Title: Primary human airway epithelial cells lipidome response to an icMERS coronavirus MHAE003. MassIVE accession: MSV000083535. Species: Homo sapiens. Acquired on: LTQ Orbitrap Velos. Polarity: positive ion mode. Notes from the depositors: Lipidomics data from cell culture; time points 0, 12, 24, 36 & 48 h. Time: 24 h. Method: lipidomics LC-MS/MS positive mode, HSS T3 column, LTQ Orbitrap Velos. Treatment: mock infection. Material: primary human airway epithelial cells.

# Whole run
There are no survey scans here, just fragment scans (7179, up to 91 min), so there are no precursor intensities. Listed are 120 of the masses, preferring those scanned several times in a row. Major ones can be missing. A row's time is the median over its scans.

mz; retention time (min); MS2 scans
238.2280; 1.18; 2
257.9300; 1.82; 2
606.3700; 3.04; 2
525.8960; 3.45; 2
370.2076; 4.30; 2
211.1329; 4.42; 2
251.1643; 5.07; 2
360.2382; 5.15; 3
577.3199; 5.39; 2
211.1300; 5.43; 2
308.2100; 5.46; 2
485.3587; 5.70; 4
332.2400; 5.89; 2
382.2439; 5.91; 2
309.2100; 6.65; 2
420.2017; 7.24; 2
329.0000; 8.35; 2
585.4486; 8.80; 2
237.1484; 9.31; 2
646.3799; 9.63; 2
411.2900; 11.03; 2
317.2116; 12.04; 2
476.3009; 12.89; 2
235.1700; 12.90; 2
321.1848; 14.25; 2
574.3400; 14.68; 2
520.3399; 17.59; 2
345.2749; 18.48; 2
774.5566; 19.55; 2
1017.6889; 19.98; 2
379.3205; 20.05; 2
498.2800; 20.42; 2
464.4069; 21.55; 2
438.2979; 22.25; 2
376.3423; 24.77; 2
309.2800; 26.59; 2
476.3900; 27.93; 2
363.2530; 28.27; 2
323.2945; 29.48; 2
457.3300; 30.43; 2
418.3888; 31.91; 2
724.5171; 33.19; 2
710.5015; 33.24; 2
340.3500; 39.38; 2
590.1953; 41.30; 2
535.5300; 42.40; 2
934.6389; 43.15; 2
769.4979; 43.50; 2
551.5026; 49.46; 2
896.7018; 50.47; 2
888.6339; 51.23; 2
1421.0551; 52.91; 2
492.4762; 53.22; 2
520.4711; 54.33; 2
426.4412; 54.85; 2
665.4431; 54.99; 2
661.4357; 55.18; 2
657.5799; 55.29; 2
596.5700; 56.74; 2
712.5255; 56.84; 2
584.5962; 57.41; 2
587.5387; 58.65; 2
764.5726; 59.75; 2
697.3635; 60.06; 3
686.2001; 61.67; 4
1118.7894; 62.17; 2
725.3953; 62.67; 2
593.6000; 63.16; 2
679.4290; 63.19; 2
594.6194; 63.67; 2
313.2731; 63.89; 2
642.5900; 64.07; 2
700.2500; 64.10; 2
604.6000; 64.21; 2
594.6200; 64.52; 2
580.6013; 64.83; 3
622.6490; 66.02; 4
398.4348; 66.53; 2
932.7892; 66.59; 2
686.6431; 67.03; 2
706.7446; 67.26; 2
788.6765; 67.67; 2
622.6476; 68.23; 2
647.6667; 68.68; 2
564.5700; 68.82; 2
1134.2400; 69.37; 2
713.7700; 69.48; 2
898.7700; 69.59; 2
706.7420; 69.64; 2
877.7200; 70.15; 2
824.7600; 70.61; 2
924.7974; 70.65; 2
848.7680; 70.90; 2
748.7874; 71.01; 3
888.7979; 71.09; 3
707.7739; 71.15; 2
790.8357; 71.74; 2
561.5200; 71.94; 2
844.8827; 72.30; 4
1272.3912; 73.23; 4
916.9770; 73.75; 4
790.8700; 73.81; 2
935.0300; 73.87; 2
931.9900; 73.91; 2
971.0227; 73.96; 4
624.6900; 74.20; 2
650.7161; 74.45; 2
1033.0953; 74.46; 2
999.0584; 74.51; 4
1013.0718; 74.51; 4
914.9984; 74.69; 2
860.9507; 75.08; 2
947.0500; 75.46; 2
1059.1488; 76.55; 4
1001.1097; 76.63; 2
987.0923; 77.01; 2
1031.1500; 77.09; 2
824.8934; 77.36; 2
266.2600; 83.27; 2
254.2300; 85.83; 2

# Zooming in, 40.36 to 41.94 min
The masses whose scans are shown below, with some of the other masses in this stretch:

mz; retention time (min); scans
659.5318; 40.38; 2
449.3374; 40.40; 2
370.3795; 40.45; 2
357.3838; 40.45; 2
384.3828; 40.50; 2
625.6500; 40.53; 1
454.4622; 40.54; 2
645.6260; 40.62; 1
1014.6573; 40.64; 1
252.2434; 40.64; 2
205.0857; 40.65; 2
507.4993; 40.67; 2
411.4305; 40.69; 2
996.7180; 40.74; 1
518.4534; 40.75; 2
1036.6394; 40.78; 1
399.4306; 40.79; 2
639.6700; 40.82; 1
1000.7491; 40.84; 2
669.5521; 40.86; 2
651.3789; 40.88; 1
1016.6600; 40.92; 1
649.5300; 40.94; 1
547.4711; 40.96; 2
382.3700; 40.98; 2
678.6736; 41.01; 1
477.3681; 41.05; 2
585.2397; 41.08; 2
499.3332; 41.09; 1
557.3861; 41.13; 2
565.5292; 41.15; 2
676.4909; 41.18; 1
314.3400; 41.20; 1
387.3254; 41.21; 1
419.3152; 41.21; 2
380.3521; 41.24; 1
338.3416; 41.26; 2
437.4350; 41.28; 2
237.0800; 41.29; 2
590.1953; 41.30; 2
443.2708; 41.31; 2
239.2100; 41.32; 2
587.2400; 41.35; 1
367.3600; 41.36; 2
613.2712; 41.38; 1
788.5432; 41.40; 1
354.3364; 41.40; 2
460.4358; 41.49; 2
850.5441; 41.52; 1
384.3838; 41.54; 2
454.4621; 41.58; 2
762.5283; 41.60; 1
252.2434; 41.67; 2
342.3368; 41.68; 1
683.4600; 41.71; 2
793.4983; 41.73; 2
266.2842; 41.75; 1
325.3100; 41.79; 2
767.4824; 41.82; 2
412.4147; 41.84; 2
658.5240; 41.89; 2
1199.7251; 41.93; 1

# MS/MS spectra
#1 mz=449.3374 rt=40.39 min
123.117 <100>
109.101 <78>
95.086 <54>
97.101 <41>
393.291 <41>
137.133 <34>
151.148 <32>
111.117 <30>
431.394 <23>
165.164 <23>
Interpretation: Fragments with one fitting formula: 165.164 C12H21+, 151.148 C11H19+, 137.133 C10H17+, 123.117 C9H15+, 111.117 C8H15+, 109.101 C8H13+, 97.101 C7H13+, 95.086 C7H11+. Ranked ion formulas (unconfirmed): C26H45N2O4+ 0.43. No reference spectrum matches.

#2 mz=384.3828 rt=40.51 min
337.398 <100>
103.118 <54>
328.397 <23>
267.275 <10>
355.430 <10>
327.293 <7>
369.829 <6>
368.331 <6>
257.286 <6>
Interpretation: Ion formula C24H50NO2+; adduct and structure open. Much of the strong signal is not assigned to this ion.

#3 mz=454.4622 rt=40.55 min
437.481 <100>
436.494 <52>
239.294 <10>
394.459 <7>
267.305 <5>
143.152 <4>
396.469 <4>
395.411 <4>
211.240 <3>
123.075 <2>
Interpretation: Tentative composition C29H60NO2+. A better scan would help confirm this. Much of the strong signal is not assigned to this ion.

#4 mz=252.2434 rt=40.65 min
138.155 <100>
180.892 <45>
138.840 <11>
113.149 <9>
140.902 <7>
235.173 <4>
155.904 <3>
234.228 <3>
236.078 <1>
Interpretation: Ion formula C15H30N3+; adduct and structure open. A better scan would help confirm this. Much of the strong signal is not assigned to this ion.

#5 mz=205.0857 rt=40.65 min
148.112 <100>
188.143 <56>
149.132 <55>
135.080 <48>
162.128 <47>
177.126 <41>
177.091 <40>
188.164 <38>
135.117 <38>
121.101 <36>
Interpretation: Tentative composition C12H13O3+. The call may need more than this one scan.

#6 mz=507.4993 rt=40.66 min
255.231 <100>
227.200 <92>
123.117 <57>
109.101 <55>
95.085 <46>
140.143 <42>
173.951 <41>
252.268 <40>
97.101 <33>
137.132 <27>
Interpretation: Fragments with one fitting formula: 140.143 C9H18N+, 137.132 C10H17+, 123.117 C9H15+, 109.101 C8H13+, 97.101 C7H13+, 95.085 C7H11+. Ranked ion formulas (unconfirmed): C31H63N4O+ 0.10. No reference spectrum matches.

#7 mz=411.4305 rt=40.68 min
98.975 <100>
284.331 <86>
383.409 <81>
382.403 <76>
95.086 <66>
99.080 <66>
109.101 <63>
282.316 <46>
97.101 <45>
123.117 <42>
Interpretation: Fragments with one fitting formula: 123.117 C9H15+, 109.101 C8H13+, 97.101 C7H13+, 95.086 C7H11+. Formula: undetermined. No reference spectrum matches.

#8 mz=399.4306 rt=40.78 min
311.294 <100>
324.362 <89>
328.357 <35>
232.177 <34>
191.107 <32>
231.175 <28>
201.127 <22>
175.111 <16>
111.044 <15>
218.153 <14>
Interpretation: Formula: undetermined. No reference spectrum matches.

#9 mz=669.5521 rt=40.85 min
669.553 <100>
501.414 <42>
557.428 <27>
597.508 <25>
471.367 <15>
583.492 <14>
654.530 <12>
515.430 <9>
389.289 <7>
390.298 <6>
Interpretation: Likely inorganic or metal-containing ion. A better scan would help confirm this.

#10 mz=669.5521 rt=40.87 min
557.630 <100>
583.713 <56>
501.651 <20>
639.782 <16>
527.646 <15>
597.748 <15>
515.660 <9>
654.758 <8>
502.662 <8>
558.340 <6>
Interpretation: Likely inorganic or metal-containing ion. A better scan would help confirm this.

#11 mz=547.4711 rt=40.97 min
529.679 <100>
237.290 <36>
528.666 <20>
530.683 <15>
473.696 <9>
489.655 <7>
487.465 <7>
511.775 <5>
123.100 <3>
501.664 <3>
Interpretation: Ion formula C35H63O4+; adduct and structure open. A better scan would help confirm this. Much of the strong signal is not assigned to this ion.

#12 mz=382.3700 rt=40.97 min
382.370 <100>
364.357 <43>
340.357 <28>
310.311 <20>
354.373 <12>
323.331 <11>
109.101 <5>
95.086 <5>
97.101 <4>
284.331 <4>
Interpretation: Tentative composition C24H48NO2+. A better scan would help confirm this.
Peaks:
- 95.086: C7H11+
- 97.101: C7H13+
- 109.101: C8H13+
- 284.331: C19H42N+ (loss of C5H6O2)
- 310.311: C20H40NO+ (loss of C4H8O)
- 323.331: C22H43O+ (loss of C2H5NO)
- 340.357: C22H46NO+ (loss of C2H2O)
- 354.373: C23H48NO+ (loss of CO)
- 364.357: C24H46NO+ (loss of H2O)
- 382.370: C24H48NO2+ precursor

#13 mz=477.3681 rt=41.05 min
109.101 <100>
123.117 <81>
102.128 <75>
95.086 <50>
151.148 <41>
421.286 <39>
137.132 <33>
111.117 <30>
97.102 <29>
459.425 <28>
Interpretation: Fragments with one fitting formula: 151.148 C11H19+, 137.132 C10H17+, 123.117 C9H15+, 111.117 C8H15+, 109.101 C8H13+, 102.128 C6H16N+, 97.102 C7H13+, 95.086 C7H11+. Ranked ion formulas (unconfirmed): C28H49N2O4+ 0.36. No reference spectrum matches.

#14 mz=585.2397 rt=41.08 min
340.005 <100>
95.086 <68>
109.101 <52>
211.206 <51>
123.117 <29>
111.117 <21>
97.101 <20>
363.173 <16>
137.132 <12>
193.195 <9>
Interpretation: Fragments with one fitting formula: 137.132 C10H17+, 123.117 C9H15+, 111.117 C8H15+, 109.101 C8H13+, 97.101 C7H13+, 95.086 C7H11+. Formula: undetermined. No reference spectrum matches.

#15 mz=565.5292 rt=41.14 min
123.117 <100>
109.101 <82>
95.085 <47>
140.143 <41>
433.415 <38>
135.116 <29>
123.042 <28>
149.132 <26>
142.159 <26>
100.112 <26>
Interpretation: Ranked ion formulas (unconfirmed): C35H69N2O3+ 0.66. The first would be C35H68N2O3 as [M+H]+. If C35H69N2O3+: fragment formulas: 433.415 C28H53N2O+, 149.132 C11H17+, 142.159 C9H20N+, 140.143 C9H18N+, 135.116 C10H15+, 123.117 C9H15+, 109.101 C8H13+, 100.112 C6H14N+, 95.085 C7H11+. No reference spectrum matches.

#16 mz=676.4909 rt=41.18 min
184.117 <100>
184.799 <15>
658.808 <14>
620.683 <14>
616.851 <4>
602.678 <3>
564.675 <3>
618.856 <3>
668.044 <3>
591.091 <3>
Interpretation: Tentative composition C36H71NO8P+. A better scan would help confirm this. Much of the strong signal is not assigned to this ion.

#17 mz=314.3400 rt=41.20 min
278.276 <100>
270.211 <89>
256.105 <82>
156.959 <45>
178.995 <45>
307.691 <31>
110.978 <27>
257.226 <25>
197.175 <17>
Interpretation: Tentative composition C20H44NO+. A better scan would help confirm this. Much of the strong signal is not assigned to this ion.

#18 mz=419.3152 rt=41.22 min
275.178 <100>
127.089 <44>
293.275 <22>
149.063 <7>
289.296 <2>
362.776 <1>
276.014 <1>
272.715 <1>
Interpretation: Ion formula C26H43O4+; adduct and structure open. A better scan would help confirm this. Much of the strong signal is not assigned to this ion.

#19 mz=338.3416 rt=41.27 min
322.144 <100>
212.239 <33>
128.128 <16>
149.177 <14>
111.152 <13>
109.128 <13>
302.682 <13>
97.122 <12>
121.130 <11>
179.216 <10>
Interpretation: Ion formula C22H44NO+; adduct and structure open. A better scan would help confirm this. Much of the strong signal is not assigned to this ion.

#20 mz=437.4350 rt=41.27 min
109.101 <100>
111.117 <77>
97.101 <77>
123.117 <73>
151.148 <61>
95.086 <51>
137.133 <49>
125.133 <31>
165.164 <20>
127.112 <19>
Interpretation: C29H57O2+; most likely C29H56O2 as [M+H]+. No structure assigned.
Peaks:
- 95.086: C7H11+
- 97.101: C7H13+
- 109.101: C8H13+
- 111.117: C8H15+
- 123.117: C9H15+
- 125.133: C9H17+
- 127.112: C8H15O+
- 137.133: C10H17+
- 151.148: C11H19+
- 165.164: C12H21+

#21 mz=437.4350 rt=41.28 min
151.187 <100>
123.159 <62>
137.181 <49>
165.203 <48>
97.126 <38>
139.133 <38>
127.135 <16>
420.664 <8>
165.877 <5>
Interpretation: Ion formula C29H57O2+; adduct and structure open. A better scan would help confirm this. Much of the strong signal is not assigned to this ion.

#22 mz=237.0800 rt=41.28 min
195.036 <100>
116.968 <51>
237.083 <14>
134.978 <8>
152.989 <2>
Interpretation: Likely inorganic or metal-containing ion.

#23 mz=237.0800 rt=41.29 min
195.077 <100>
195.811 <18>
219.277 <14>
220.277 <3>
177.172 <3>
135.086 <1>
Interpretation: Tentative composition C10H13N4OS+. Much of the strong signal is not assigned to this ion.

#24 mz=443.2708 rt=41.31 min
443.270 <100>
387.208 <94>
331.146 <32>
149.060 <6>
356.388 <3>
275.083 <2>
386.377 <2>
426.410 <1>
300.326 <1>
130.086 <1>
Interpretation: Tentative composition C27H40O3P+.
Peaks:
- 331.146: C19H24O3P+
- 387.208: C23H32O3P+ (loss of C4H8)
- 443.270: C27H40O3P+ precursor

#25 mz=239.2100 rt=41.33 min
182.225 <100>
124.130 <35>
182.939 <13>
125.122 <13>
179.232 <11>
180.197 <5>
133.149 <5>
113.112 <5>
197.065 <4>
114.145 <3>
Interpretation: Ion formula C14H27N2O+; adduct and structure open. A better scan would help confirm this. Much of the strong signal is not assigned to this ion.

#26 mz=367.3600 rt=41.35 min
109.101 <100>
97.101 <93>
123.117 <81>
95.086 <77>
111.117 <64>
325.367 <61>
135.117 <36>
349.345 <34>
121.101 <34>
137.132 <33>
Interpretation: Fragments with one fitting formula: 137.132 C10H17+, 135.117 C10H15+, 123.117 C9H15+, 121.101 C9H13+, 111.117 C8H15+, 109.101 C8H13+, 97.101 C7H13+, 95.086 C7H11+. Formula: undetermined. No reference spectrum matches.

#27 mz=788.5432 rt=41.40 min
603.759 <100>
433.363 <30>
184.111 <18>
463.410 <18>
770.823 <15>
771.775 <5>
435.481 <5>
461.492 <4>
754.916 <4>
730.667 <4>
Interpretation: Tentative composition C42H79NO10P+. Much of the strong signal is not assigned to this ion.

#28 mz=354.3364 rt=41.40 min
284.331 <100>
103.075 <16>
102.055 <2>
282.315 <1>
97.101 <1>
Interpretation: C22H44NO2+; most likely C22H43NO2 as [M+H]+. No structure assigned.
Peaks:
- 103.075: C5H11O2+
- 284.331: C19H42N+ (loss of C3H2O2)

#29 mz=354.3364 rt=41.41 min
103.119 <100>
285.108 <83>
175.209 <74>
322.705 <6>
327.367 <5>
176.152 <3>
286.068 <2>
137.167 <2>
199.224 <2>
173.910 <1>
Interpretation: Tentative composition C22H44NO2+. Much of the strong signal is not assigned to this ion.

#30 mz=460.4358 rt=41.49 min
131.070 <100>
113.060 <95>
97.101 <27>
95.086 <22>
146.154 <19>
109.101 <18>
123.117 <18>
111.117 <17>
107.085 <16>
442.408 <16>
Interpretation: Fragments with one fitting formula: 146.154 C8H20NO+, 123.117 C9H15+, 111.117 C8H15+, 109.101 C8H13+, 107.085 C8H11+, 97.101 C7H13+, 95.086 C7H11+. Ranked ion formulas (unconfirmed): C27H58NO4+ 0.48. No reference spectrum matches.

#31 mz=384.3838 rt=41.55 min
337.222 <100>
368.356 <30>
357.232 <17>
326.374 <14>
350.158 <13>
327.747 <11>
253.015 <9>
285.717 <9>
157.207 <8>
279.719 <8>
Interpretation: Tentative composition C24H50NO2+. Much of the strong signal is not assigned to this ion.

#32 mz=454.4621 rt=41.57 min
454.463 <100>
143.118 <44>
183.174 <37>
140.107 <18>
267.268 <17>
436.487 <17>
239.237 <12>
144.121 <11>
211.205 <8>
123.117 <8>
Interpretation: Fragments with one fitting formula: 123.117 C9H15+. Formula: undetermined. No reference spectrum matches.

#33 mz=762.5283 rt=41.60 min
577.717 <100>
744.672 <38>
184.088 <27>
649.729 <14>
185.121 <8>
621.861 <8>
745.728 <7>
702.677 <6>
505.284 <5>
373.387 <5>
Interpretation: Ion formula C40H77NO10P+; adduct and structure open. A better scan would help confirm this. Much of the strong signal is not assigned to this ion.

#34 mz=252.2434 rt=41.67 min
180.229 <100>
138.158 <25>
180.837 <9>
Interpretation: Ion formula C15H30N3+; adduct and structure open. A better scan would help confirm this. Much of the strong signal is not assigned to this ion.

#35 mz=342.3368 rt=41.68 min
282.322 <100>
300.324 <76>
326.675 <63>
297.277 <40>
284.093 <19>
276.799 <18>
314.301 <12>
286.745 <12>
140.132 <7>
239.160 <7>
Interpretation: Tentative composition C21H44NO2+. Much of the strong signal is not assigned to this ion.

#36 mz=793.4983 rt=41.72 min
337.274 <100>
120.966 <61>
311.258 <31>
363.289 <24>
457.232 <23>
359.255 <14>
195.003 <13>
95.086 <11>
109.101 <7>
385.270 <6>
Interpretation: Tentative composition C42H75NaO10P+.
Peaks:
- 95.086: C7H11+
- 109.101: C8H13+
- 195.003: C3H9NaO6P+
- 359.255: C21H36NaO3+

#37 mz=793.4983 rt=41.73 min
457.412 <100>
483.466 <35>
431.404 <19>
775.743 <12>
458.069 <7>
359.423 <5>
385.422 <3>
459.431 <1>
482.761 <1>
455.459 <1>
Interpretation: Tentative composition C42H75NaO10P+. Another ion of the same compound would help confirm this.

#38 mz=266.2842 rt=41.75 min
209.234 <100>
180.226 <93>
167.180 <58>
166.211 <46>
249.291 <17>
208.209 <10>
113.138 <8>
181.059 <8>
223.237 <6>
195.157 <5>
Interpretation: Tentative composition C18H36N+. Much of the strong signal is not assigned to this ion.

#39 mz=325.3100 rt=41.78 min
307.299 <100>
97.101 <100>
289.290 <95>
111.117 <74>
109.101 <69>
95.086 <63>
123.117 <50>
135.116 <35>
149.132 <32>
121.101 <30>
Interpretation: C21H41O2+; most likely C21H40O2 as [M+H]+. No structure assigned.
Peaks:
- 95.086: C7H11+
- 97.101: C7H13+
- 109.101: C8H13+
- 111.117: C8H15+
- 121.101: C9H13+
- 123.117: C9H15+
- 135.116: C10H15+
- 149.132: C11H17+
- 289.290: C21H37+ (loss of 2 H2O)
- 307.299: C21H39O+ (loss of H2O)

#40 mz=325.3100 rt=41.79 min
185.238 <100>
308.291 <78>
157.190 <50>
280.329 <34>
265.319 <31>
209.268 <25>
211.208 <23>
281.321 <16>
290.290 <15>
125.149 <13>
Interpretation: Ion formula C21H41O2+; adduct and structure open. A better scan would help confirm this. Much of the strong signal is not assigned to this ion.

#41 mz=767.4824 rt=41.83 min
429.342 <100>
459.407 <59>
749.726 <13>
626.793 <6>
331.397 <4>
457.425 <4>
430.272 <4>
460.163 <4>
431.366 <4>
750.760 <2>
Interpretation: Ion formula C40H73NaO10P+; adduct and structure open. A better scan would help confirm this.

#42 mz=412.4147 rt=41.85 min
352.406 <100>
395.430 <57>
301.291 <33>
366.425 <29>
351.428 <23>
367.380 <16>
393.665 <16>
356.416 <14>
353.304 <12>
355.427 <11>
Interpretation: Tentative composition C26H54NO2+.

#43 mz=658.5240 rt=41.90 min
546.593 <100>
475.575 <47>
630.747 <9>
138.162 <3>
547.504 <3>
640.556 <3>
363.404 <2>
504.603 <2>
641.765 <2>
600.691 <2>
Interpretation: Likely inorganic or metal-containing ion. A better scan would help confirm this.

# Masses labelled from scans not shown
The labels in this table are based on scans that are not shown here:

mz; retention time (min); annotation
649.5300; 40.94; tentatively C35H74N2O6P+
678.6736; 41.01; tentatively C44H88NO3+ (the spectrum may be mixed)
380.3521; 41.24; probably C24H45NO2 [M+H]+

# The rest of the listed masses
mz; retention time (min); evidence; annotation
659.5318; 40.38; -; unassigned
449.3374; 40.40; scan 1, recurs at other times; unassigned (perhaps background, or a peak's tail)
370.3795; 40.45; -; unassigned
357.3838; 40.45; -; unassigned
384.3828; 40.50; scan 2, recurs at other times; probably C24H50NO2+ (the spectrum may be mixed) (perhaps background, or a peak's tail)
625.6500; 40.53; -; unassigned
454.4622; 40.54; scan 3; tentatively C29H60NO2+ (the spectrum may be mixed)
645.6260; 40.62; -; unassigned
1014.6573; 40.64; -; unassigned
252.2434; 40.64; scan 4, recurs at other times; probably C15H30N3+ (the spectrum may be mixed) (perhaps background, or a peak's tail)
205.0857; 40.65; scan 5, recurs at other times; tentatively C12H13O3+ (perhaps background, or a peak's tail)
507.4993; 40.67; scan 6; unassigned
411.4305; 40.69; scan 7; unassigned
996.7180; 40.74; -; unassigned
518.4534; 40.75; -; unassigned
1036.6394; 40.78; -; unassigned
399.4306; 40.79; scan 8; unassigned
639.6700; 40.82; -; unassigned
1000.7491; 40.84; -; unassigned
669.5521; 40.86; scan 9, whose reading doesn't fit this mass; unassigned
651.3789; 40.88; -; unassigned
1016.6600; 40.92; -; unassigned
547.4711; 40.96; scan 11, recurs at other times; probably C35H63O4+ (the spectrum may be mixed) (perhaps background, or a peak's tail)
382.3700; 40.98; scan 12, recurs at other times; tentatively C24H48NO2+ (perhaps background, or a peak's tail)
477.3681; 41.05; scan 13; unassigned
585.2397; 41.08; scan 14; unassigned
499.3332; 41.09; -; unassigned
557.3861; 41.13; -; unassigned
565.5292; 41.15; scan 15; unassigned
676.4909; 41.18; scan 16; tentatively C36H71NO8P+ (the spectrum may be mixed)
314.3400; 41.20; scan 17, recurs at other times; tentatively C20H44NO+ (the spectrum may be mixed) (perhaps background, or a peak's tail)
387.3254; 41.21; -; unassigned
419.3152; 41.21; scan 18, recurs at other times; probably C26H43O4+ (the spectrum may be mixed) (perhaps background, or a peak's tail)
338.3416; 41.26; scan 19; probably C22H44NO+ (the spectrum may be mixed)
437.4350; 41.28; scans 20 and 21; probably C29H56O2 [M+H]+
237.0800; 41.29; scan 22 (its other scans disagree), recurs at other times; probably an inorganic or metal-containing ion (perhaps background, or a peak's tail)
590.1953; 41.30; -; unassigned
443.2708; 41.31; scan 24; tentatively C27H40O3P+
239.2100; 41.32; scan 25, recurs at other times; probably C14H27N2O+ (the spectrum may be mixed) (perhaps background, or a peak's tail)
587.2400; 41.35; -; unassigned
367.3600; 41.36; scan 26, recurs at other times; unassigned (perhaps background, or a peak's tail)
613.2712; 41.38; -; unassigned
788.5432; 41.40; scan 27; tentatively C42H79NO10P+ (the spectrum may be mixed)
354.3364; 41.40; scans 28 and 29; probably C22H43NO2 [M+H]+
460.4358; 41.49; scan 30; unassigned
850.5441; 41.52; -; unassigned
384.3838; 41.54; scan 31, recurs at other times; tentatively C24H50NO2+ (the spectrum may be mixed) (perhaps background, or a peak's tail)
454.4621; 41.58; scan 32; unassigned
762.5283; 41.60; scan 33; probably C40H77NO10P+ (the spectrum may be mixed)
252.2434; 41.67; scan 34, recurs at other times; probably C15H30N3+ (the spectrum may be mixed) (perhaps background, or a peak's tail)
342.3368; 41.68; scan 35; tentatively C21H44NO2+ (the spectrum may be mixed)
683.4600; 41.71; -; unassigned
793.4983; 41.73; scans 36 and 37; tentatively C42H75NaO10P+
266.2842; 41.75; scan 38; tentatively C18H36N+ (the spectrum may be mixed)
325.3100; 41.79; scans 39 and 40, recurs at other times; probably C21H40O2 [M+H]+ (perhaps background, or a peak's tail)
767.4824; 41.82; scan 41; probably C40H73NaO10P+
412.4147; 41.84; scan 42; tentatively C26H54NO2+
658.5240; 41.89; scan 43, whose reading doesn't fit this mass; unassigned
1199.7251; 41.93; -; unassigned